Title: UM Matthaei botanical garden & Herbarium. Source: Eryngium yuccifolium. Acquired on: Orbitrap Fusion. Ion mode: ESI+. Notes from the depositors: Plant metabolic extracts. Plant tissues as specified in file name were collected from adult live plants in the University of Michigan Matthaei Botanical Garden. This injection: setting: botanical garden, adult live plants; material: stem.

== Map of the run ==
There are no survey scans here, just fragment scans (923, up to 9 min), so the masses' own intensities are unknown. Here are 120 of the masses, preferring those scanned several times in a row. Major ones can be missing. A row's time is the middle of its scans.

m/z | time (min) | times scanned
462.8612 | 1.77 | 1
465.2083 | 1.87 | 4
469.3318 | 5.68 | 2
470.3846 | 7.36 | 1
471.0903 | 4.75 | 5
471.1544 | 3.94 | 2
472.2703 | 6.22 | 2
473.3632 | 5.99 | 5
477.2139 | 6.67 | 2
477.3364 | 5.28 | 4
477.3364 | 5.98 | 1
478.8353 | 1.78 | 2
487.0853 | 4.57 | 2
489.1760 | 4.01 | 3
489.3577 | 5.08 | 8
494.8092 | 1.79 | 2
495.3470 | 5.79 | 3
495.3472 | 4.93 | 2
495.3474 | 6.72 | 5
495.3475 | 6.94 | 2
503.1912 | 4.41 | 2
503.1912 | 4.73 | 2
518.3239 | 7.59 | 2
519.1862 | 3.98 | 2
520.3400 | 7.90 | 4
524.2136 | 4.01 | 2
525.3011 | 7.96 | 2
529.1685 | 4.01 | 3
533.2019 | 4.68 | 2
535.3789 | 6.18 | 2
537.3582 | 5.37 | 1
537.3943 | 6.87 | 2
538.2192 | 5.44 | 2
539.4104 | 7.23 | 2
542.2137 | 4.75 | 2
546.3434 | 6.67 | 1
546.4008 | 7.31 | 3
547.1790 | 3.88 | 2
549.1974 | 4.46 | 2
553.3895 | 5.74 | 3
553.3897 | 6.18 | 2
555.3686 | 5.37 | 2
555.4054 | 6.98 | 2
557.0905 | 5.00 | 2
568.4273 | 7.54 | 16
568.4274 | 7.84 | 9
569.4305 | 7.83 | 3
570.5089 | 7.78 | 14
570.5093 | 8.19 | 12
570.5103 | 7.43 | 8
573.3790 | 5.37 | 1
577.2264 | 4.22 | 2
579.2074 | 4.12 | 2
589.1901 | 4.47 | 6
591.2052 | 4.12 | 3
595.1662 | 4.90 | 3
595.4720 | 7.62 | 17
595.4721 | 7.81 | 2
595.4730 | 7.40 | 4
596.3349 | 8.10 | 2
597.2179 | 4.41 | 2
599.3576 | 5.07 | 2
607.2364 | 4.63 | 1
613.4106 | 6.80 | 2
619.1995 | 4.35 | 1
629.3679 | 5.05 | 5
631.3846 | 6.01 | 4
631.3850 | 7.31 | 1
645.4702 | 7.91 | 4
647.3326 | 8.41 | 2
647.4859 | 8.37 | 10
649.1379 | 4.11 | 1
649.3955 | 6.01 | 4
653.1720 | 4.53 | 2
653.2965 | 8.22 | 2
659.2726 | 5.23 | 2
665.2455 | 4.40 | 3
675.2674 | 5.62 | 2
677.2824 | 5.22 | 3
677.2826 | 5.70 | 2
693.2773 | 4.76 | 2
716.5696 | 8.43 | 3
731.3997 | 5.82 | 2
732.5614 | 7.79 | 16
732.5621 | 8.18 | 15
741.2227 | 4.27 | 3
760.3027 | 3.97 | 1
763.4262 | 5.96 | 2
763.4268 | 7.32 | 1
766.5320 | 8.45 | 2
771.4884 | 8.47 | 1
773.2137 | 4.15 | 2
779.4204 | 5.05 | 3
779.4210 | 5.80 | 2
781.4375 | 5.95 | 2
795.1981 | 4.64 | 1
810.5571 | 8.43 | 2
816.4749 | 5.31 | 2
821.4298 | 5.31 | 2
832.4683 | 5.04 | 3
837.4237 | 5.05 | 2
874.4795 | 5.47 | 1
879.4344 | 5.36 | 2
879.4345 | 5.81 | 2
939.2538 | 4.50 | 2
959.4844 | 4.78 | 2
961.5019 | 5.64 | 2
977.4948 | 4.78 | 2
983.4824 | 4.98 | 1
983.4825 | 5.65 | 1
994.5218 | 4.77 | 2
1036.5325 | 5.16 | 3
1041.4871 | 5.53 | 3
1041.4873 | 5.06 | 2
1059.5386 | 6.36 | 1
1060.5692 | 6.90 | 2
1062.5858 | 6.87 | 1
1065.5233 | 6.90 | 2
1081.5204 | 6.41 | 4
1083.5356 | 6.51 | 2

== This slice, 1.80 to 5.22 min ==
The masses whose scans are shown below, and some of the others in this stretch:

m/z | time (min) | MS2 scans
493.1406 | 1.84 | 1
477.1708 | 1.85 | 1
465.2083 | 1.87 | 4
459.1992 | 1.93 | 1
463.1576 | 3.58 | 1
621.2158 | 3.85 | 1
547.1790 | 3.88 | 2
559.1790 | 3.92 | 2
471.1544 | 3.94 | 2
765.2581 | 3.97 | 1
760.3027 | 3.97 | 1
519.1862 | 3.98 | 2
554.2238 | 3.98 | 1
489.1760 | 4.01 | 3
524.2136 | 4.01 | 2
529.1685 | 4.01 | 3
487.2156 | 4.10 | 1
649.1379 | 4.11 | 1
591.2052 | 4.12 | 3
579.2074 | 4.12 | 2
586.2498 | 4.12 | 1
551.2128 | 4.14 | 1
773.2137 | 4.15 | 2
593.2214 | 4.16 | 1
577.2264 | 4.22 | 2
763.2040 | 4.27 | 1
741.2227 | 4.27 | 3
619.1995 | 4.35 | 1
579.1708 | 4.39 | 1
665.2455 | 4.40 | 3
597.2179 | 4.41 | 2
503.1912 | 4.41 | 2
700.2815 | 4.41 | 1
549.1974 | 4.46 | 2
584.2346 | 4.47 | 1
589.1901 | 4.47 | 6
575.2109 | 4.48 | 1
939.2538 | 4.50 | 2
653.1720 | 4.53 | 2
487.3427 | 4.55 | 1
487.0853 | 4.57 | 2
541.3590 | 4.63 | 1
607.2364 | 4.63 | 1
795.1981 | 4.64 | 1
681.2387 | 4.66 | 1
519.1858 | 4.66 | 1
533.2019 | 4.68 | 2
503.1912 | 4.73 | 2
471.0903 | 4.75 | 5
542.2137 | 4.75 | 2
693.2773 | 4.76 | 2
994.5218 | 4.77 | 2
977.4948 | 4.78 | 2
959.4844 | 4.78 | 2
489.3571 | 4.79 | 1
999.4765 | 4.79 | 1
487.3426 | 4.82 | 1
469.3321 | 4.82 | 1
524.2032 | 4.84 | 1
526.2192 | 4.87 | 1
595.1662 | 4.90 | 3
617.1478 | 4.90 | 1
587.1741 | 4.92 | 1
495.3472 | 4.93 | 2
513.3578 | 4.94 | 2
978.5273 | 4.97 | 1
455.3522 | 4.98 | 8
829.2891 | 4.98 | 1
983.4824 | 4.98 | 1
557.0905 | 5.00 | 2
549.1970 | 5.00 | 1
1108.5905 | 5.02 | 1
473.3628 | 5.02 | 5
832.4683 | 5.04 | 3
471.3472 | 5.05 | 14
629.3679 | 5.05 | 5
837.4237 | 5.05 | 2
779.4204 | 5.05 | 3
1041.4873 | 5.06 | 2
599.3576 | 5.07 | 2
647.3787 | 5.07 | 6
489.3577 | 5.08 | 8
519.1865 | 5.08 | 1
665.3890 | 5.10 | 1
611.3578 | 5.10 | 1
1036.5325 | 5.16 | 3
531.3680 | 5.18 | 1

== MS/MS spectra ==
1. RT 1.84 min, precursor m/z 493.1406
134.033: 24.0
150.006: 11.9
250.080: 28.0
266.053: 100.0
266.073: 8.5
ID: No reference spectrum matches. Formula candidates: C21H27N4O6P2+ 0.13; C17H25N4O13+ 0.10.

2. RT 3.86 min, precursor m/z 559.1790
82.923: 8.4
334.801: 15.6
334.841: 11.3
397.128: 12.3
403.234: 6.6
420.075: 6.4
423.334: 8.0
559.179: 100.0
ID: Tentative composition C26H32NaO12+. This scan alone may not settle the call.

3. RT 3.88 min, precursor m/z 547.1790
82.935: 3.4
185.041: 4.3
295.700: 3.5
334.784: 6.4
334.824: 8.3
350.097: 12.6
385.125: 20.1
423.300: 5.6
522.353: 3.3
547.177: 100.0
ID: Tentative composition C25H32NaO12+.

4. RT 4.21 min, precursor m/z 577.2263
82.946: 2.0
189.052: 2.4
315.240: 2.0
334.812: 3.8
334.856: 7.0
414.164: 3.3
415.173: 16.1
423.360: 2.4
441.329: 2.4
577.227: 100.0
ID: Tentative composition C27H38NaO12+.
Peaks: 189.052 = C9H10NaO3+ | 414.164 = C21H27NaO7+• | 415.173 = C21H28NaO7+ | 577.227 = C27H38NaO12+ precursor

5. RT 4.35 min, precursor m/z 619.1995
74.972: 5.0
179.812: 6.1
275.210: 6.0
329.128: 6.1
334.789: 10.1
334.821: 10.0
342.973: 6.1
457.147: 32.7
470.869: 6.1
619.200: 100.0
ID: Tentative composition C28H36NaO14+.

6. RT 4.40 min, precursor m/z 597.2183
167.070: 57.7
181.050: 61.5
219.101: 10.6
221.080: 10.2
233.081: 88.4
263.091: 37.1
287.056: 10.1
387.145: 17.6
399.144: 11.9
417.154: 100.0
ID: Tentatively COc1cc(C(=O)C2COC(c3cc(OC)c(OC4OC(CO)C(O)C(O)C4O)c(OC)c3)C2CO)cc(OC)c1O or a related isomer (C28H36O14, [M+H]+). Class: Lignan glycosides.
Peaks: 167.070 = C9H11O3+ | 181.050 = C9H9O4+ | 219.101 = C13H15O3+ | 221.080 = C12H13O4+ | 233.081 = C13H13O4+ | 263.091 = C14H15O5+ | 287.056 = C15H11O6+ | 387.145 = C21H23O7+ | 399.144 = C22H23O7+ | 417.154 = C22H25O8+

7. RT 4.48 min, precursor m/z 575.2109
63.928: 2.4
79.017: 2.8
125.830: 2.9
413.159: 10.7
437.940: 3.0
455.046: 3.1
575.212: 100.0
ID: Ion formula C27H36NaO12+; adduct and structure open. This scan alone may not settle the call.
Peaks: 79.017 = C5H3O+ | 575.212 = C27H36NaO12+ precursor
Possible structures for C27H36O12 [M+Na]+ (probability): 0.22 COc1cc(C2Oc3c(OC)cc(CCCO)cc3C2CO)cc(OC)c1OC1OC(CO)C(O)C(O)C1O | 0.78 other

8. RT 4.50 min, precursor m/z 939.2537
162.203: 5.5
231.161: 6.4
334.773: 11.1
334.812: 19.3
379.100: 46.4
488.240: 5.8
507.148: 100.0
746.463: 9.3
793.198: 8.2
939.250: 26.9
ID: Tentatively COc1cc(C=CC(=O)OCC2OC(OC3C(O)C(C)OC(Oc4cc(O)c5c(=O)c(OC6OC(C)C(O)C(O)C6O)c(-c6ccc(O)cc6)oc5c4)C3O)C(O)C(O)C2O)ccc1O or a related isomer (C43H48O22, [M+Na]+). Class: Flavonoids.
Peaks: 379.100 = C16H20NaO9+ | 939.250 = C43H48NaO22+ precursor
Possible structures for C43H48O22 [M+Na]+ (probability): 0.13 COc1cc(C=CC(=O)OCC2OC(OC3C(O)C(C)OC(Oc4cc(O)c5c(=O)c(OC6OC(C)C(O)C(O)C6O)c(-c6ccc(O)cc6)oc5c4)C3O)C(O)C(O)C2O)ccc1O | 0.03 COc1cc(C=CC(=O)OCC2OC(OC3C(Oc4cc(O)c5c(=O)c(OC6OC(C)C(O)C(O)C6O)c(-c6ccc(O)cc6)oc5c4)OC(C)C(O)C3O)C(O)C(O)C2O)ccc1O (in silico) | 0.84 other

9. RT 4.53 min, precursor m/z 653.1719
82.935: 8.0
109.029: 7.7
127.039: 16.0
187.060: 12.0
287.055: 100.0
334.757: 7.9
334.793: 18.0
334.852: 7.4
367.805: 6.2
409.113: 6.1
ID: Ion C29H33O17+, likely [M+H]+ of C29H32O17; structure open.
Peaks: 109.029 = C6H5O2+ | 127.039 = C6H7O3+ | 187.060 = C8H11O5+ | 287.055 = C15H11O6+ | 409.113 = C19H21O10+

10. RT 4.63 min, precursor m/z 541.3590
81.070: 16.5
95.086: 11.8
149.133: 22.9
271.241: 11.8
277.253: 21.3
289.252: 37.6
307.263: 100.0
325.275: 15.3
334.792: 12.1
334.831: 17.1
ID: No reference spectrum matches. Formula: undetermined. Small ions: 149.133 C11H17+, 95.086 C7H11+, 81.070 C6H9+.

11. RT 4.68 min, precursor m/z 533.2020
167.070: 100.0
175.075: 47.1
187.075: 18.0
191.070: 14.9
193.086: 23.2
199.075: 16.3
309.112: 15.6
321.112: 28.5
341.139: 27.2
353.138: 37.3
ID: Tentatively COc1cc(C2Oc3c(OC)cc(C=CCO)cc3C2COC2OC(CO)C(O)C(O)C2O)cc(OC)c1O or a related isomer (C27H34O12, [M+H-H2O]+). Class: 2-arylbenzofuran flavonoids.
Peaks: 167.070 = C9H11O3+ | 175.075 = C11H11O2+ | 187.075 = C12H11O2+ | 191.070 = C11H11O3+ | 193.086 = C11H13O3+ | 199.075 = C13H11O2+ | 309.112 = C19H17O4+ | 321.112 = C20H17O4+ | 341.139 = C20H21O5+ | 353.138 = C21H21O5+

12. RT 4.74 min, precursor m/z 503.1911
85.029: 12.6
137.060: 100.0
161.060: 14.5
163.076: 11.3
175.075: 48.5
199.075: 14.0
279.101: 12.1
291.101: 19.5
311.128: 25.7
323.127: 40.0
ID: Ion formula C26H31O10+; adduct and structure open.
Peaks: 85.029 = C4H5O2+ | 137.060 = C8H9O2+ | 161.060 = C10H9O2+ | 163.076 = C10H11O2+ | 175.075 = C11H11O2+ | 199.075 = C13H11O2+ | 279.101 = C18H15O3+ | 291.101 = C19H15O3+ | 311.128 = C19H19O4+ | 323.127 = C20H19O4+

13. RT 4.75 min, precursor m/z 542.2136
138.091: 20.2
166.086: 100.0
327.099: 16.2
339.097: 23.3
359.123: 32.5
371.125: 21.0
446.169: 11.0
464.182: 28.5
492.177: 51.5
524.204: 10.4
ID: Ion C27H32N3O9+, likely [M+H]+ of C27H31N3O9; structure open.
Peaks: 138.091 = C8H12NO+ | 166.086 = C9H12NO2+ | 327.099 = C17H15N2O5+ | 339.097 = C18H15N2O5+ | 359.123 = C18H19N2O6+ | 371.125 = C19H19N2O6+ | 446.169 = C22H26N2O8+• | 464.182 = C25H26N3O6+ (C2H6O3 lost) | 492.177 = C26H26N3O7+ | 524.204 = C27H30N3O8+ (H2O lost)

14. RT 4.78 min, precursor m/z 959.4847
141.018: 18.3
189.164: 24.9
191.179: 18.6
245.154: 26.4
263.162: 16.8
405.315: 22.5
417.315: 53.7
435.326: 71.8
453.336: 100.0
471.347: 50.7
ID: Ion formula C47H75O20+; adduct and structure open.
Peaks: 141.018 = C6H5O4+ | 189.164 = C14H21+ | 191.179 = C14H23+ | 245.154 = C16H21O2+ | 405.315 = C29H41O+ | 417.315 = C30H41O+ | 435.326 = C30H43O2+ | 453.336 = C30H45O3+ | 471.347 = C30H47O4+

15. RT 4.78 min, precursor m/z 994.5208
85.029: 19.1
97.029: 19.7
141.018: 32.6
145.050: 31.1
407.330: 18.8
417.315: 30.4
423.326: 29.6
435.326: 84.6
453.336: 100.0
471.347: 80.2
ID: Tentatively Aesculioside Ia, CC1(C)CC2C3=CCC4C5(C)CCC(OC6OC(C(=O)O)C(O)C(OC7OC(CO)C(O)C7O)C6OC6OC(CO)C(O)C(O)C6O)C(C)(C)C5CCC4(C)C3(C)C(O)C(O)C2(CO)C(O)C1O or a related isomer (C47H76O21, [M+NH4]+).
Peaks: 85.029 = C4H5O2+ | 97.029 = C5H5O2+ | 141.018 = C6H5O4+ | 145.050 = C6H9O4+ | 407.330 = C29H43O+ | 417.315 = C30H41O+ | 423.326 = C29H43O2+ | 435.326 = C30H43O2+ | 453.336 = C30H45O3+ | 471.347 = C30H47O4+
Possible structures for C47H76O21 [M+NH4]+ (probability): 0.05 Aesculioside Ia, CC1(C)CC2C3=CCC4C5(C)CCC(OC6OC(C(=O)O)C(O)C(OC7OC(CO)C(O)C7O)C6OC6OC(CO)C(O)C(O)C6O)C(C)(C)C5CCC4(C)C3(C)C(O)C(O)C2(CO)C(O)C1O | 0.05 CC1(C)CC2C3=CCC4C5(C)CCC(OC6OC(C(=O)O)C(O)C(OC7OCC(O)C(O)C7O)C6OC6OC(CO)C(O)C(O)C6O)C(C)(C)C5CCC4(C)C3(C)C(O)C(O)C2(CO)C(O)C1O | 0.90 other

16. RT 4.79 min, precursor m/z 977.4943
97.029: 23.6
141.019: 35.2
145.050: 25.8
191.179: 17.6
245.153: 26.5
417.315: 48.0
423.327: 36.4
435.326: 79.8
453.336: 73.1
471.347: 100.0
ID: Elutes with scan 15, and the two masses fit one molecule, C47H76O21, as [M+NH4]+ there and [M+H]+ here. That would make the ion C47H77O21+.
Peaks: 97.029 = C5H5O2+ | 141.019 = C6H5O4+ | 145.050 = C6H9O4+ | 191.179 = C14H23+ | 245.153 = C16H21O2+ | 417.315 = C30H41O+ | 423.327 = C29H43O2+ | 435.326 = C30H43O2+ | 453.336 = C30H45O3+ | 471.347 = C30H47O4+
Possible structures for C47H76O21 [M+H]+ (probability): 0.09 Aesculioside Ia, CC1(C)CC2C3=CCC4C5(C)CCC(OC6OC(C(=O)O)C(O)C(OC7OC(CO)C(O)C7O)C6OC6OC(CO)C(O)C(O)C6O)C(C)(C)C5CCC4(C)C3(C)C(O)C(O)C2(CO)C(O)C1O | 0.07 CC1(C)CC2C3=CCC4C5(C)CCC(OC6OC(C(=O)O)C(O)C(OC7OCC(O)C(O)C7O)C6OC6OC(CO)C(O)C(O)C6O)C(C)(C)C5CCC4(C)C3(C)C(O)C(O)C2(CO)C(O)C1O | 0.84 other

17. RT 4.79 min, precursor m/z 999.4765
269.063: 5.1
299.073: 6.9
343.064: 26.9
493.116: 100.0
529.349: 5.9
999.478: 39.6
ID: Appears at about the same time as scan 15, and the two masses fit one molecule, C47H76O21, as [M+NH4]+ there and [M+Na]+ here. Tentatively Aesculioside Ia, CC1(C)CC2C3=CCC4C5(C)CCC(OC6OC(C(=O)O)C(O)C(OC7OC(CO)C(O)C7O)C6OC6OC(CO)C(O)C(O)C6O)C(C)(C)C5CCC4(C)C3(C)C(O)C(O)C2(CO)C(O)C1O or a related isomer (C47H76O21, [M+Na]+).
Peaks: 269.063 = C10H14NaO7+ | 299.073 = C11H16NaO8+ | 343.064 = C12H16NaO10+ | 493.116 = C17H26NaO15+ | 999.478 = C47H76NaO21+ precursor
Possible structures for C47H76O21 [M+Na]+ (probability): 0.17 Aesculioside Ia, CC1(C)CC2C3=CCC4C5(C)CCC(OC6OC(C(=O)O)C(O)C(OC7OC(CO)C(O)C7O)C6OC6OC(CO)C(O)C(O)C6O)C(C)(C)C5CCC4(C)C3(C)C(O)C(O)C2(CO)C(O)C1O | 0.09 CC1(C)CC2C3=CCC4C5(C)CCC(OC6OC(C(=O)O)C(O)C(OC7OC(CO)C(O)C7O)C6OC6OC(CO)C(O)C(O)C6O)C(C)(CO)C5CCC4(C)C3(C)CC(O)C2(CO)C(O)C1O | 0.04 CC1(C)CC2C3=CCC4C5(C)CCC(OC6OC(C(=O)O)C(O)C(OC7OCC(O)C(O)C7O)C6OC6OC(CO)C(O)C(O)C6O)C(C)(C)C5CCC4(C)C3(C)C(O)C(O)C2(CO)C(O)C1O | 0.70 other

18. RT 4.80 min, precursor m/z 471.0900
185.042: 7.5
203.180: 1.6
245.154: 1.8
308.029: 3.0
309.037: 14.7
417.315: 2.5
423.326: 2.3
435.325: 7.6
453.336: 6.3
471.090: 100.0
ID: Kaempferol-3-O-glucoside, O=c1c(OC2OC(CO)C(O)C(O)C2O)c(-c2ccc(O)cc2)oc2cc(O)cc(O)c12 or a close isomer (C21H20O11, [M+Na]+).
Peaks: 185.042 = C6H10NaO5+ | 308.029 = C15H9NaO6+• | 309.037 = C15H10NaO6+ | 471.090 = C21H20NaO11+ precursor
Possible structures for C21H20O11 [M+Na]+ (probability): 0.21 Kaempferol-3-O-glucoside, O=c1c(OC2OC(CO)C(O)C(O)C2O)c(-c2ccc(O)cc2)oc2cc(O)cc(O)c12 | 0.79 other

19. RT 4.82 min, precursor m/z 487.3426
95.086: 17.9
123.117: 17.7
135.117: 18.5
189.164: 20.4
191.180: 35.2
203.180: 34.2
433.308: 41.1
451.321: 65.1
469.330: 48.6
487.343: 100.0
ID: Ion C30H47O5+, likely [M+H]+ of C30H46O5; structure open.
Peaks: 95.086 = C7H11+ | 123.117 = C9H15+ | 189.164 = C14H21+ | 191.180 = C14H23+ | 203.180 = C15H23+ | 451.321 = C30H43O3+ (2 H2O lost) | 469.330 = C30H45O4+ (H2O lost) | 487.343 = C30H47O5+ precursor

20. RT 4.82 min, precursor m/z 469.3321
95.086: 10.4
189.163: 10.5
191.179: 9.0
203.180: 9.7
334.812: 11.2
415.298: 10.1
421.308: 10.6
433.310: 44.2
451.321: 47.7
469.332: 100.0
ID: Elutes with scan 19, and together they fit one molecule, C30H46O5, as [M+H]+ there and [M+H-H2O]+ here. That would make the ion C30H45O4+.
Peaks: 95.086 = C7H11+ | 189.163 = C14H21+ | 191.179 = C14H23+ | 203.180 = C15H23+ | 415.298 = C30H39O+ (3 H2O lost) | 421.308 = C29H41O2+ (CH4O2 lost) | 433.310 = C30H41O2+ (2 H2O lost) | 451.321 = C30H43O3+ (H2O lost) | 469.332 = C30H45O4+ precursor

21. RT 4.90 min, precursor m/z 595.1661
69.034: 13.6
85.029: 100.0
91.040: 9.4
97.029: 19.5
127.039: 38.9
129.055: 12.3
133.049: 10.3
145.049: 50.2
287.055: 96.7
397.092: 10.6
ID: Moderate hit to Kaempferol-3-O-glucosyl(1-2)rhamnoside, CC1OC(Oc2c(-c3ccc(O)cc3)oc3cc(O)cc(O)c3c2=O)C(OC2OC(CO)C(O)C(O)C2O)C(O)C1O; C27H30O15 as [M+H]+. The formula is firmer than the structure. Alternative with the same formula: Kaempferol-7-O-neohesperidoside (CC1OC(OC2C(Oc3c(-c4ccc(O)cc4)oc4cc(O)cc(O)c4c3=O)OC(CO)C(O)C2O)C(O)C(O)C1O). Class: Phenylpropanoids and polyketides / Flavonoids.
Peaks: 69.034 = C4H5O+ | 85.029 = C4H5O2+ | 97.029 = C5H5O2+ | 127.039 = C6H7O3+ | 129.055 = C6H9O3+ | 145.049 = C6H9O4+ | 287.055 = C15H11O6+ | 397.092 = C21H17O8+

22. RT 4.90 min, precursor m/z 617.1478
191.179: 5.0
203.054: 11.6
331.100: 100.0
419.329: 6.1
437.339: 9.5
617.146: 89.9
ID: Elutes with scan 21, and together they fit one molecule, C27H30O15, as [M+H]+ there and [M+Na]+ here. Without that clue: Likely kaempferol-3-O-rutinoside, CC1OC(OCC2OC(Oc3c(-c4ccc(O)cc4)oc4cc(O)cc(O)c4c3=O)C(O)C(O)C2O)C(O)C(O)C1O or a close isomer (C27H30O15, [M+Na]+).
Peaks: 191.179 = C14H23+ | 203.054 = C6H12NaO6+ | 331.100 = C12H20NaO9+ | 617.146 = C27H30NaO15+ precursor
Possible structures for C27H30O15 [M+Na]+ (probability): 0.21 kaempferol-3-O-rutinoside, CC1OC(OCC2OC(Oc3c(-c4ccc(O)cc4)oc4cc(O)cc(O)c4c3=O)C(O)C(O)C2O)C(O)C(O)C1O | 0.06 Datiscetin-3-O-rutinoside, CC1OC(OCC2OC(Oc3c(-c4ccccc4O)oc4cc(O)cc(O)c4c3=O)C(O)C(O)C2O)C(O)C(O)C1O | 0.73 other

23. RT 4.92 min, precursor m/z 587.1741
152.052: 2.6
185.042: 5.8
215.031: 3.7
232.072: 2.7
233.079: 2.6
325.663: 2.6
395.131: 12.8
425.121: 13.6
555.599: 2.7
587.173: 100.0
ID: Ion C27H32NaO13+, likely [M+Na]+ of C27H32O13; structure open.
Peaks: 185.042 = C6H10NaO5+ | 215.031 = C10H8NaO4+ | 232.072 = C11H13NaO4+• | 233.079 = C11H14NaO4+ | 395.131 = C17H24NaO9+ | 425.121 = C21H22NaO8+ | 587.173 = C27H32NaO13+ precursor
Possible structures for C27H32O13 [M+Na]+ (probability): 0.15 COc1cc(C=CC=O)cc2c1OC(CO)C(c1cc(OC)c(OC3OC(CO)C(O)C(O)C3O)c(OC)c1)O2 (in silico) | 0.85 other

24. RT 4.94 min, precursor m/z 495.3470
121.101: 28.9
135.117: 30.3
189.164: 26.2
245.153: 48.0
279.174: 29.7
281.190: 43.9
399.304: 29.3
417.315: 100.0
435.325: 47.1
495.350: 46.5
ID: Ion formula C32H47O4+; adduct and structure open.
Peaks: 189.164 = C14H21+ | 245.153 = C16H21O2+ | 279.174 = C20H23O+ | 281.190 = C20H25O+ | 399.304 = C30H39+ | 417.315 = C30H41O+ (C2H6O3 lost) | 435.325 = C30H43O2+ (C2H4O2 lost) | 495.350 = C32H47O4+ precursor

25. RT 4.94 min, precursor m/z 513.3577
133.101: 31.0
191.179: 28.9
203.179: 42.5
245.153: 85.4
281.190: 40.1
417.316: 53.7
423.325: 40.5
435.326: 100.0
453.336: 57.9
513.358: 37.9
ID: Ion formula C32H49O5+; adduct and structure open.
Peaks: 133.101 = C10H13+ | 191.179 = C14H23+ | 203.179 = C15H23+ | 245.153 = C16H21O2+ | 281.190 = C20H25O+ | 417.316 = C30H41O+ | 423.325 = C29H43O2+ (C3H6O3 lost) | 435.326 = C30H43O2+ (C2H6O3 lost) | 453.336 = C30H45O3+ (C2H4O2 lost) | 513.358 = C32H49O5+ precursor

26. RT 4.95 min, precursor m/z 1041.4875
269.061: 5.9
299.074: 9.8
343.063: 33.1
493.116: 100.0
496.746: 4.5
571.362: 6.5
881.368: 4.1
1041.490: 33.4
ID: Tentative composition C49H78NaO22+.
Peaks: 299.074 = C11H16NaO8+ | 343.063 = C12H16NaO10+ | 493.116 = C17H26NaO15+ | 1041.490 = C49H78NaO22+ precursor

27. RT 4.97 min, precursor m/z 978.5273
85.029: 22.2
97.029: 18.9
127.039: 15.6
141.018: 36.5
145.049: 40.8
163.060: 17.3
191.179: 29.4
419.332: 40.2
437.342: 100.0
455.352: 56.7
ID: Tentatively CC1(C)CC(O)C2(CO)C(C1)C1=CCC3C4(C)CCC(OC5OC(C(=O)O)C(O)C(OC6OCC(O)C(O)C6O)C5OC5OC(CO)C(O)C(O)C5O)C(C)(C)C4CCC3(C)C1(C)C(O)C2O or a related isomer (C47H76O20, [M+NH4]+).
Peaks: 85.029 = C4H5O2+ | 97.029 = C5H5O2+ | 127.039 = C6H7O3+ | 141.018 = C6H5O4+ | 145.049 = C6H9O4+ | 163.060 = C6H11O5+ | 191.179 = C14H23+ | 419.332 = C30H43O+ | 437.342 = C30H45O2+ | 455.352 = C30H47O3+

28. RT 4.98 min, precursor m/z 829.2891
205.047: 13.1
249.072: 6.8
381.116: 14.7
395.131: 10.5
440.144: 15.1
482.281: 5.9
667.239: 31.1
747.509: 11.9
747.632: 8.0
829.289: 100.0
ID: Ion C39H50NaO18+, likely [M+Na]+ of C39H50O18; structure open. Class: Lignan glycosides.
Peaks: 205.047 = C9H10NaO4+ | 381.116 = C16H22NaO9+ | 395.131 = C17H24NaO9+ | 440.144 = C22H25NaO8+• | 829.289 = C39H50NaO18+ precursor
Possible structures for C39H50O18 [M+Na]+ (probability): 0.29 COc1cc(C2OCC3C(c4cc(OC)c(OC(CO)C(O)c5cc(OC)c(OC6OC(CO)C(O)C(O)C6O)c(OC)c5)c(OC)c4)OCC23)cc(OC)c1O | 0.07 COc1cc(C(O)C(CO)Oc2c(OC)cc(C3OCC4C(c5cc(OC)c(OC6OC(CO)C(O)C(O)C6O)c(OC)c5)OCC34)cc2OC)cc(OC)c1O | 0.03 COc1cc(C2OCC3C(c4cc(OC)c(OC(CO)C(O)c5ccc(OC)c(OC6OC(CO)C(O)C(O)C6O)c5OC)c(OC)c4)OCC23)cc(OC)c1O (in silico) | 0.61 other

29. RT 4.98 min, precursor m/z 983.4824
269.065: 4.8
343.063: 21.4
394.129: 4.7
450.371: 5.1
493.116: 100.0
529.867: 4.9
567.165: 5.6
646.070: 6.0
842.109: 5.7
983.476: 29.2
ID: Comes out with scan 27, and the two masses fit one molecule, C47H76O20, as [M+NH4]+ there and [M+Na]+ here. So this ion is probably C47H76NaO20+.
Peaks: 269.065 = C12H13O7+ | 343.063 = C12H16NaO10+ | 983.476 = C47H76NaO20+ precursor
Possible structures for C47H76O20 [M+Na]+ (probability): 0.11 Aesculioside Ic, CC1(C)CC2C3=CCC4C5(C)CCC(OC6OC(C(=O)O)C(O)C(OC7OC(CO)C(O)C7O)C6OC6OC(CO)C(O)C(O)C6O)C(C)(C)C5CCC4(C)C3(C)CC(O)C2(CO)C(O)C1O | 0.89 other

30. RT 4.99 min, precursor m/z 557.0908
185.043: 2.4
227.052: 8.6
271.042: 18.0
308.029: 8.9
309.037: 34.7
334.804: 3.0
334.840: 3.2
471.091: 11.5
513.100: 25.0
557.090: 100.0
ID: Ion C24H22NaO14+, likely [M+Na]+ of C24H22O14; structure open. Class: Flavonoids.
Peaks: 185.043 = C6H10NaO5+ | 227.052 = C8H12NaO6+ | 271.042 = C9H12NaO8+ | 308.029 = C15H9NaO6+• | 309.037 = C15H10NaO6+ | 471.091 = C21H20NaO11+ (C3H2O3 lost) | 513.100 = C23H22NaO12+ (CO2 lost) | 557.090 = C24H22NaO14+ precursor
Possible structures for C24H22O14 [M+Na]+ (probability): 0.49 UNII-Y21Y84KXUM, O=C(O)CC(=O)OCC1OC(Oc2c(-c3ccc(O)cc3)oc3cc(O)cc(O)c3c2=O)C(O)C(O)C1O | 0.13 O=C(O)CC(=O)OC1C(O)C(CO)OC(Oc2c(-c3ccc(O)cc3)oc3cc(O)cc(O)c3c2=O)C1O | 0.11 O=C(O)CC(=O)OC1C(CO)OC(Oc2c(-c3ccc(O)cc3)oc3cc(O)cc(O)c3c2=O)C(O)C1O | 0.27 other

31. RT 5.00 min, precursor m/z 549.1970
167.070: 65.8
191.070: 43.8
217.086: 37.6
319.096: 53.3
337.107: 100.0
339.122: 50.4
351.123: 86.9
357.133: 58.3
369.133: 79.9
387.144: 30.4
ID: Tentatively COc1cc(C2Oc3c(OC)cc(C=CC=O)cc3C2COC2OC(CO)C(O)C(O)C2O)cc(OC)c1O or a related isomer (C27H32O12, [M+H]+). Class: 2-arylbenzofuran flavonoids.
Peaks: 167.070 = C9H11O3+ | 191.070 = C11H11O3+ | 217.086 = C13H13O3+ | 337.107 = C20H17O5+ | 339.122 = C20H19O5+ | 351.123 = C21H19O5+ | 357.133 = C20H21O6+ | 369.133 = C21H21O6+ | 387.144 = C21H23O7+
Possible structures for C27H32O12 [M+H]+ (probability): 0.29 COc1cc(C2Oc3c(OC)cc(C=CC=O)cc3C2COC2OC(CO)C(O)C(O)C2O)cc(OC)c1O | 0.71 other

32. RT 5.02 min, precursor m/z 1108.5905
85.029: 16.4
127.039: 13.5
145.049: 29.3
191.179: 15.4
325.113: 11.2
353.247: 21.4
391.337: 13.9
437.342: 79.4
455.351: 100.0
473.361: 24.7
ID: Tentatively CC1(C)CCC2(C(=O)OC3OC(CO)C(O)C(O)C3O)CCC3(C)C(=CCC4C5(C)CCC(OC6OCC(O)C(OC7OC(CO)C(O)C(O)C7O)C6OC6OC(CO)C(O)C(O)C6O)C(C)(CO)C5CCC43C)C2C1 or a related isomer (C53H86O23, [M+NH4]+). Class: Prenol lipids.
Peaks: 85.029 = C4H5O2+ | 127.039 = C6H7O3+ | 145.049 = C6H9O4+ | 191.179 = C14H23+ | 325.113 = C12H21O10+ | 353.247 = C24H33O2+ | 391.337 = C29H43+ | 437.342 = C30H45O2+ | 455.351 = C30H47O3+ | 473.361 = C30H49O4+

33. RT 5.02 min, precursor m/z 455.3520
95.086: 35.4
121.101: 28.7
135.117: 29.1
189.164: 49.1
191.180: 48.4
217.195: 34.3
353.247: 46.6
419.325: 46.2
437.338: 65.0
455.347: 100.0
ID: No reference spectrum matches. Formula: undetermined. Small ions: 95.086 C7H11+.

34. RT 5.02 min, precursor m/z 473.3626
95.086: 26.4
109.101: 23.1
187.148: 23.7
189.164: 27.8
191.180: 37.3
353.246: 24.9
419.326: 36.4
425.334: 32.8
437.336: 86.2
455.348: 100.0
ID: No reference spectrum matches. Formula: undetermined. Small ions: 109.101 C8H13+, 95.086 C7H11+.

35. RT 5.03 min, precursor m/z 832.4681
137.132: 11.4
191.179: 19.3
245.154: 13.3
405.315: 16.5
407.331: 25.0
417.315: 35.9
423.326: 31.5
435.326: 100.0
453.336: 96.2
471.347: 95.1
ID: Ion C41H70NO16+, likely [M+NH4]+ of C41H66O16; structure open.
Peaks: 137.132 = C10H17+ | 191.179 = C14H23+ | 245.154 = C16H21O2+ | 405.315 = C29H41O+ | 407.331 = C29H43O+ | 417.315 = C30H41O+ | 423.326 = C29H43O2+ | 435.326 = C30H43O2+ | 453.336 = C30H45O3+ | 471.347 = C30H47O4+

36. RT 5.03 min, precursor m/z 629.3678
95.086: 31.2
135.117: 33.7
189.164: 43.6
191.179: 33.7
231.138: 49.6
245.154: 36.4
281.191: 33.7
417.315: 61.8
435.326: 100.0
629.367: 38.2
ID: Ion formula C36H53O9+; adduct and structure open.
Peaks: 95.086 = C7H11+ | 189.164 = C14H21+ | 191.179 = C14H23+ | 231.138 = C15H19O2+ | 245.154 = C16H21O2+ | 281.191 = C20H25O+ | 417.315 = C30H41O+ | 435.326 = C30H43O2+ | 629.367 = C36H53O9+ precursor

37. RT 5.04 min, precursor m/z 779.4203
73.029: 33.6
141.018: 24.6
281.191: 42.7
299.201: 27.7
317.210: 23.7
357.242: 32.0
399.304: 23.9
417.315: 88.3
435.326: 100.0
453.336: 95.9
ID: Ion C41H63O14+, likely [M+H]+ of C41H62O14; structure open.
Peaks: 73.029 = C3H5O2+ | 141.018 = C6H5O4+ | 281.191 = C20H25O+ | 299.201 = C20H27O2+ | 357.242 = C23H33O3+ | 399.304 = C30H39+ | 417.315 = C30H41O+ | 435.326 = C30H43O2+ | 453.336 = C30H45O3+

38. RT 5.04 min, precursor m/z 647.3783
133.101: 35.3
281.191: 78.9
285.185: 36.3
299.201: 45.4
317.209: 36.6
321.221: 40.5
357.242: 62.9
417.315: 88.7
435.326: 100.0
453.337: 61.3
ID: Ion formula C36H55O10+; adduct and structure open.
Peaks: 133.101 = C10H13+ | 281.191 = C20H25O+ | 285.185 = C19H25O2+ | 299.201 = C20H27O2+ | 321.221 = C23H29O+ | 357.242 = C23H33O3+ | 417.315 = C30H41O+ | 435.326 = C30H43O2+ | 453.337 = C30H45O3+

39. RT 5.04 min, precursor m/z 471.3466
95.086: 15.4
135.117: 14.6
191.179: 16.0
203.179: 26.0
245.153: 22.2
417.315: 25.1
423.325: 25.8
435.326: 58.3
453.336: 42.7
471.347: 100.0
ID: Ion formula C30H47O4+; adduct and structure open.
Peaks: 95.086 = C7H11+ | 191.179 = C14H23+ | 203.179 = C15H23+ | 245.153 = C16H21O2+ | 417.315 = C30H41O+ (3 H2O lost) | 423.325 = C29H43O2+ (CH4O2 lost) | 435.326 = C30H43O2+ (2 H2O lost) | 453.336 = C30H45O3+ (H2O lost) | 471.347 = C30H47O4+ precursor

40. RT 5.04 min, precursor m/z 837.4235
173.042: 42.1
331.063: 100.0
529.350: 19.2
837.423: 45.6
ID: Appears at about the same time as scan 35, and the two masses fit one molecule, C41H66O16, as [M+NH4]+ there and [M+Na]+ here. The ion is then C41H66NaO16+.
Peaks: 173.042 = C5H10NaO5+ | 331.063 = C11H16NaO10+ | 529.350 = C30H50NaO6+ | 837.423 = C41H66NaO16+ precursor

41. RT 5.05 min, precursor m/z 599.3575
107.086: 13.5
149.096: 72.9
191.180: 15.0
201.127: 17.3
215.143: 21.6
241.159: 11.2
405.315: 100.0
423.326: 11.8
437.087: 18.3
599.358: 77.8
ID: Ion formula C35H51O8+; adduct and structure open.
Peaks: 107.086 = C8H11+ | 149.096 = C10H13O+ | 191.180 = C14H23+ | 201.127 = C14H17O+ | 215.143 = C15H19O+ | 241.159 = C17H21O+ | 405.315 = C29H41O+ | 423.326 = C29H43O2+ | 599.358 = C35H51O8+ precursor

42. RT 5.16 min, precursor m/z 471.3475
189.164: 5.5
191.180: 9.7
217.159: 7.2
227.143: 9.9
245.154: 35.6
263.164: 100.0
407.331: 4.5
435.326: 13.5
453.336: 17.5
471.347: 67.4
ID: Ion formula C30H47O4+; adduct and structure open. Class: Prenol lipids.
Peaks: 189.164 = C14H21+ | 191.180 = C14H23+ | 217.159 = C15H21O+ | 227.143 = C16H19O+ | 245.154 = C16H21O2+ | 263.164 = C16H23O3+ | 407.331 = C29H43O+ (CH2O2 + H2O lost) | 435.326 = C30H43O2+ (2 H2O lost) | 453.336 = C30H45O3+ (H2O lost) | 471.347 = C30H47O4+ precursor

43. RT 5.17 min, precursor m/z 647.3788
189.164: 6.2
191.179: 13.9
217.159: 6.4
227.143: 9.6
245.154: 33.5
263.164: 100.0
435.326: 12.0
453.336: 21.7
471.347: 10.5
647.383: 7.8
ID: Ion formula C36H55O10+; adduct and structure open.
Peaks: 189.164 = C14H21+ | 191.179 = C14H23+ | 217.159 = C15H21O+ | 227.143 = C16H19O+ | 245.154 = C16H21O2+ | 263.164 = C16H23O3+ | 435.326 = C30H43O2+ | 453.336 = C30H45O3+ | 471.347 = C30H47O4+ | 647.383 = C36H55O10+ precursor

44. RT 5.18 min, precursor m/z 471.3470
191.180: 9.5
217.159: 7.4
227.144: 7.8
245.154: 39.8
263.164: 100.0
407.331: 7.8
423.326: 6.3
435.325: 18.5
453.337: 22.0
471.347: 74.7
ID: Ion formula C30H47O4+; adduct and structure open. Class: Prenol lipids.
Peaks: 191.180 = C14H23+ | 217.159 = C15H21O+ | 227.144 = C16H19O+ | 245.154 = C16H21O2+ | 263.164 = C16H23O3+ | 407.331 = C29H43O+ (CH2O2 + H2O lost) | 423.326 = C29H43O2+ (CH4O2 lost) | 435.325 = C30H43O2+ (2 H2O lost) | 453.337 = C30H45O3+ (H2O lost) | 471.347 = C30H47O4+ precursor

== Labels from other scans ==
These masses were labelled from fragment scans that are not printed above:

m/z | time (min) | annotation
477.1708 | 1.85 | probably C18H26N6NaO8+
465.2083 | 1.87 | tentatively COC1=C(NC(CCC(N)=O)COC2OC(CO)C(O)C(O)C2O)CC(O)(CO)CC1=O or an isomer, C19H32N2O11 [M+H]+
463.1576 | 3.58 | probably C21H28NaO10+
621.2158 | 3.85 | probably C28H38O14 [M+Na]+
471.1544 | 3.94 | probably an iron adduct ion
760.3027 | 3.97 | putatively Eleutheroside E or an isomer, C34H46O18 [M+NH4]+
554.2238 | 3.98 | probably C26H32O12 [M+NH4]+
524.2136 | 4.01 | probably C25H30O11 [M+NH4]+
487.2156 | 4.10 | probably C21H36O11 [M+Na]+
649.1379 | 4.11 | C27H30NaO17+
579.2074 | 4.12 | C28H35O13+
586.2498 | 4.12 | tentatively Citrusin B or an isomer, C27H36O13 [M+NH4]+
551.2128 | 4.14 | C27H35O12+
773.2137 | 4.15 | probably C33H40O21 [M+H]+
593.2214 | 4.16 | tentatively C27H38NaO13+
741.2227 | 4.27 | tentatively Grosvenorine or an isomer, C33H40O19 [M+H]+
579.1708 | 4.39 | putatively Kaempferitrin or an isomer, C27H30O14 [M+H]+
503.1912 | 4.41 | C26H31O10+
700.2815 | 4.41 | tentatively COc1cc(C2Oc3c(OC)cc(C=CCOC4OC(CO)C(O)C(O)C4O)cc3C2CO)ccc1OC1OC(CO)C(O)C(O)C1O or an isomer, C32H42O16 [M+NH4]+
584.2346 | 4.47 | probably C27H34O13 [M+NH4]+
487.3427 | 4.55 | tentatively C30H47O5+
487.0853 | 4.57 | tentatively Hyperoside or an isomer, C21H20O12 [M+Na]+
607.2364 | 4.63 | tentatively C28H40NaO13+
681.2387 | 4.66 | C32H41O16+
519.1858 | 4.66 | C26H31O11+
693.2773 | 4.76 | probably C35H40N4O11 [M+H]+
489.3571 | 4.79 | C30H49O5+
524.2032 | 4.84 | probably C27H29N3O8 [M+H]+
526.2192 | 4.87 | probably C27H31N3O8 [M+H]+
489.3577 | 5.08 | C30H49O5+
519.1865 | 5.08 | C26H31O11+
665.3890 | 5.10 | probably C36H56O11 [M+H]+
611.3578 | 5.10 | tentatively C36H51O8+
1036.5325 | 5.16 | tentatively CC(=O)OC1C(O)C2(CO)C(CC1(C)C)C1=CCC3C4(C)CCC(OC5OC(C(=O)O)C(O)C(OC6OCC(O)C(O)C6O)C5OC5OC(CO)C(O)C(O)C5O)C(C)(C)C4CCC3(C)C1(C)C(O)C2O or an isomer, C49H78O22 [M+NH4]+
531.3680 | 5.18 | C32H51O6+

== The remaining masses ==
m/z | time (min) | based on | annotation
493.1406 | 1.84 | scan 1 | no label
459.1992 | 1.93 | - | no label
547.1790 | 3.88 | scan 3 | tentatively C25H32NaO12+
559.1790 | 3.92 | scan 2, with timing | probably [M+Na]+ of the molecule that gives 554.2238 (C26H32O12)
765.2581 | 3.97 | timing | probably [M+Na]+ of the molecule that gives 760.3027 (putatively Eleutheroside E or an isomer)
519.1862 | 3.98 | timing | probably [M+H-H2O]+ of the molecule that gives 554.2238 (C26H32O12)
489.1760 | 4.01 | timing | probably [M+H-H2O]+ of the molecule that gives 524.2136 (C25H30O11)
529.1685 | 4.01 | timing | probably [M+Na]+ of the molecule that gives 524.2136 (C25H30O11)
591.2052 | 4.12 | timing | probably [M+Na]+ of the molecule that gives 586.2498 (tentatively Citrusin B or an isomer)
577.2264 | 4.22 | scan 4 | tentatively C27H38NaO12+
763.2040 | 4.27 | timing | probably [M+Na]+ of the molecule that gives 741.2227 (tentatively Grosvenorine or an isomer)
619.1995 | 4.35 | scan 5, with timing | probably [M+Na]+ of the molecule that gives 597.2179 (C28H36O14)
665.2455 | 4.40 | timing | probably [M+H-H2O]+ of the molecule that gives 700.2815 (C32H42O16)
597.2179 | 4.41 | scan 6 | tentatively COc1cc(C(=O)C2COC(c3cc(OC)c(OC4OC(CO)C(O)C(O)C4O)c(OC)c3)C2CO)cc(OC)c1O or an isomer, C28H36O14 [M+H]+
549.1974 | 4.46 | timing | probably [M+H-H2O]+ of the molecule that gives 584.2346 (C27H34O13)
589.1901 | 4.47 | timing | probably [M+Na]+ of the molecule that gives 584.2346 (C27H34O13)
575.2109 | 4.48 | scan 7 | probably C27H36NaO12+
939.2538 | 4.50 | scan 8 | tentatively COc1cc(C=CC(=O)OCC2OC(OC3C(O)C(C)OC(Oc4cc(O)c5c(=O)c(OC6OC(C)C(O)C(O)C6O)c(-c6ccc(O)cc6)oc5c4)C3O)C(O)C(O)C2O)ccc1O or an isomer, C43H48O22 [M+Na]+
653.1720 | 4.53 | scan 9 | probably C29H32O17 [M+H]+
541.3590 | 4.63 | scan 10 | no label
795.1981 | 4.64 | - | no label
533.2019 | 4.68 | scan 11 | tentatively COc1cc(C2Oc3c(OC)cc(C=CCO)cc3C2COC2OC(CO)C(O)C(O)C2O)cc(OC)c1O or an isomer, C27H34O12 [M+H-H2O]+
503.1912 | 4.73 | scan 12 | C26H31O10+
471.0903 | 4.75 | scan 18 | Kaempferol-3-O-glucoside or an isomer, C21H20O11 [M+Na]+
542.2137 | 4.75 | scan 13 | probably C27H31N3O9 [M+H]+
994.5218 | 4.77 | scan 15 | tentatively Aesculioside Ia or an isomer, C47H76O21 [M+NH4]+
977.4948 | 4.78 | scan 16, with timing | probably [M+H]+ of the molecule that gives 994.5218 (tentatively Aesculioside Ia or an isomer)
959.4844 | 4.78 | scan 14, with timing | probably [M+H-H2O]+ of the molecule that gives 994.5218 (tentatively Aesculioside Ia or an isomer)
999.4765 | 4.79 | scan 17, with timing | probably [M+Na]+ of the molecule that gives 994.5218 (tentatively Aesculioside Ia or an isomer)
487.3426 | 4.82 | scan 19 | probably C30H46O5 [M+H]+
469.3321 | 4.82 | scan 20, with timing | probably [M+H-H2O]+ of the molecule that gives 487.3426 (C30H46O5)
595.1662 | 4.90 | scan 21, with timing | tentatively Kaempferol-3-O-glucosyl(1-2)rhamnoside or an isomer, C27H30O15 [M+H]+, though it may just be [M+H]+ of the molecule that gives 617.1478 (likely kaempferol-3-O-rutinoside or an isomer)
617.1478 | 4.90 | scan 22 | likely kaempferol-3-O-rutinoside or an isomer, C27H30O15 [M+Na]+
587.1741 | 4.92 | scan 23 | probably C27H32O13 [M+Na]+
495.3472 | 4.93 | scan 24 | C32H47O4+
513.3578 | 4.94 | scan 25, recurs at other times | C32H49O5+ (perhaps background, or a peak's tail)
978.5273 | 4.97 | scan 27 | tentatively CC1(C)CC(O)C2(CO)C(C1)C1=CCC3C4(C)CCC(OC5OC(C(=O)O)C(O)C(OC6OCC(O)C(O)C6O)C5OC5OC(CO)C(O)C(O)C5O)C(C)(C)C4CCC3(C)C1(C)C(O)C2O or an isomer, C47H76O20 [M+NH4]+
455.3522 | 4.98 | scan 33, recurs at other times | no label (perhaps background, or a peak's tail)
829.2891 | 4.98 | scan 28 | probably C39H50O18 [M+Na]+
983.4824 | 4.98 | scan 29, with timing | probably [M+Na]+ of the molecule that gives 978.5273 (C47H76O20)
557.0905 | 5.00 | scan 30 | probably C24H22O14 [M+Na]+
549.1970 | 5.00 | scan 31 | tentatively COc1cc(C2Oc3c(OC)cc(C=CC=O)cc3C2COC2OC(CO)C(O)C(O)C2O)cc(OC)c1O or an isomer, C27H32O12 [M+H]+
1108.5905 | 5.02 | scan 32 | tentatively CC1(C)CCC2(C(=O)OC3OC(CO)C(O)C(O)C3O)CCC3(C)C(=CCC4C5(C)CCC(OC6OCC(O)C(OC7OC(CO)C(O)C(O)C7O)C6OC6OC(CO)C(O)C(O)C6O)C(C)(CO)C5CCC43C)C2C1 or an isomer, C53H86O23 [M+NH4]+
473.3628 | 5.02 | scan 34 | no label
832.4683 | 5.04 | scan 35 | probably C41H66O16 [M+NH4]+
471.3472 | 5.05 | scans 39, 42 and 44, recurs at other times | C30H47O4+ (perhaps background, or a peak's tail)
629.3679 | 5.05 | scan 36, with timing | probably [M+H-2H2O]+ of the molecule that gives 665.3890 (C36H56O11)
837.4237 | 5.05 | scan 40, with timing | probably [M+Na]+ of the molecule that gives 832.4683 (C41H66O16)
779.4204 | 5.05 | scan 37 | probably C41H62O14 [M+H]+
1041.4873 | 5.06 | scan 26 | tentatively C49H78NaO22+
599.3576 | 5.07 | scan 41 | C35H51O8+
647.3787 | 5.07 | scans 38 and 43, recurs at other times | C36H55O10+ (perhaps background, or a peak's tail)

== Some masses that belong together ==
- At 3.97 min, 2 masses probably come from one molecule, putatively Eleutheroside E or an isomer (C34H46O18): 760.3027 [M+NH4]+ and 765.2581 [M+Na]+.
- At 3.98 min, 3 masses probably come from one molecule, C26H32O12: 554.2238 [M+NH4]+, 559.1790 [M+Na]+ and 519.1862 [M+H-H2O]+.
- At 4.01 min, 3 masses probably come from one molecule, C25H30O11: 524.2136 [M+NH4]+, 529.1685 [M+Na]+ and 489.1760 [M+H-H2O]+.
- At 4.12 min, 2 masses probably come from one molecule, tentatively Citrusin B or an isomer (C27H36O13): 586.2498 [M+NH4]+ and 591.2052 [M+Na]+.
- At 4.27 min, 2 masses probably come from one molecule, tentatively Grosvenorine or an isomer (C33H40O19): 741.2227 [M+H]+ and 763.2040 [M+Na]+.
- At 4.41 min, 2 masses probably come from one molecule, tentatively COc1cc(C(=O)C2COC(c3cc(OC)c(OC4OC(CO)C(O)C(O)C4O)c(OC)c3)C2CO)cc(OC)c1O or an isomer (C28H36O14): 597.2179 [M+H]+ and 619.1995 [M+Na]+.
- At 4.41 min, 2 masses probably come from one molecule, tentatively COc1cc(C2Oc3c(OC)cc(C=CCOC4OC(CO)C(O)C(O)C4O)cc3C2CO)ccc1OC1OC(CO)C(O)C(O)C1O or an isomer (C32H42O16): 700.2815 [M+NH4]+ and 665.2455 [M+H-H2O]+.
- At 4.47 min, 3 masses probably come from one molecule, C27H34O13: 584.2346 [M+NH4]+, 589.1901 [M+Na]+ and 549.1974 [M+H-H2O]+.
- At 4.77 min, 4 masses probably come from one molecule, tentatively Aesculioside Ia or an isomer (C47H76O21): 994.5218 [M+NH4]+, 977.4948 [M+H]+, 999.4765 [M+Na]+ and 959.4844 [M+H-H2O]+.
- At 4.82 min, 2 masses probably come from one molecule, C30H46O5: 487.3426 [M+H]+ and 469.3321 [M+H-H2O]+.
- At 4.97 min, 2 masses probably come from one molecule, tentatively CC1(C)CC(O)C2(CO)C(C1)C1=CCC3C4(C)CCC(OC5OC(C(=O)O)C(O)C(OC6OCC(O)C(O)C6O)C5OC5OC(CO)C(O)C(O)C5O)C(C)(C)C4CCC3(C)C1(C)C(O)C2O or an isomer (C47H76O20): 978.5273 [M+NH4]+ and 983.4824 [M+Na]+.
- At 5.04 min, 2 masses probably come from one molecule, C41H66O16: 832.4683 [M+NH4]+ and 837.4237 [M+Na]+.
- At 5.10 min, 2 masses probably come from one molecule, C36H56O11: 665.3890 [M+H]+ and 629.3679 [M+H-2H2O]+.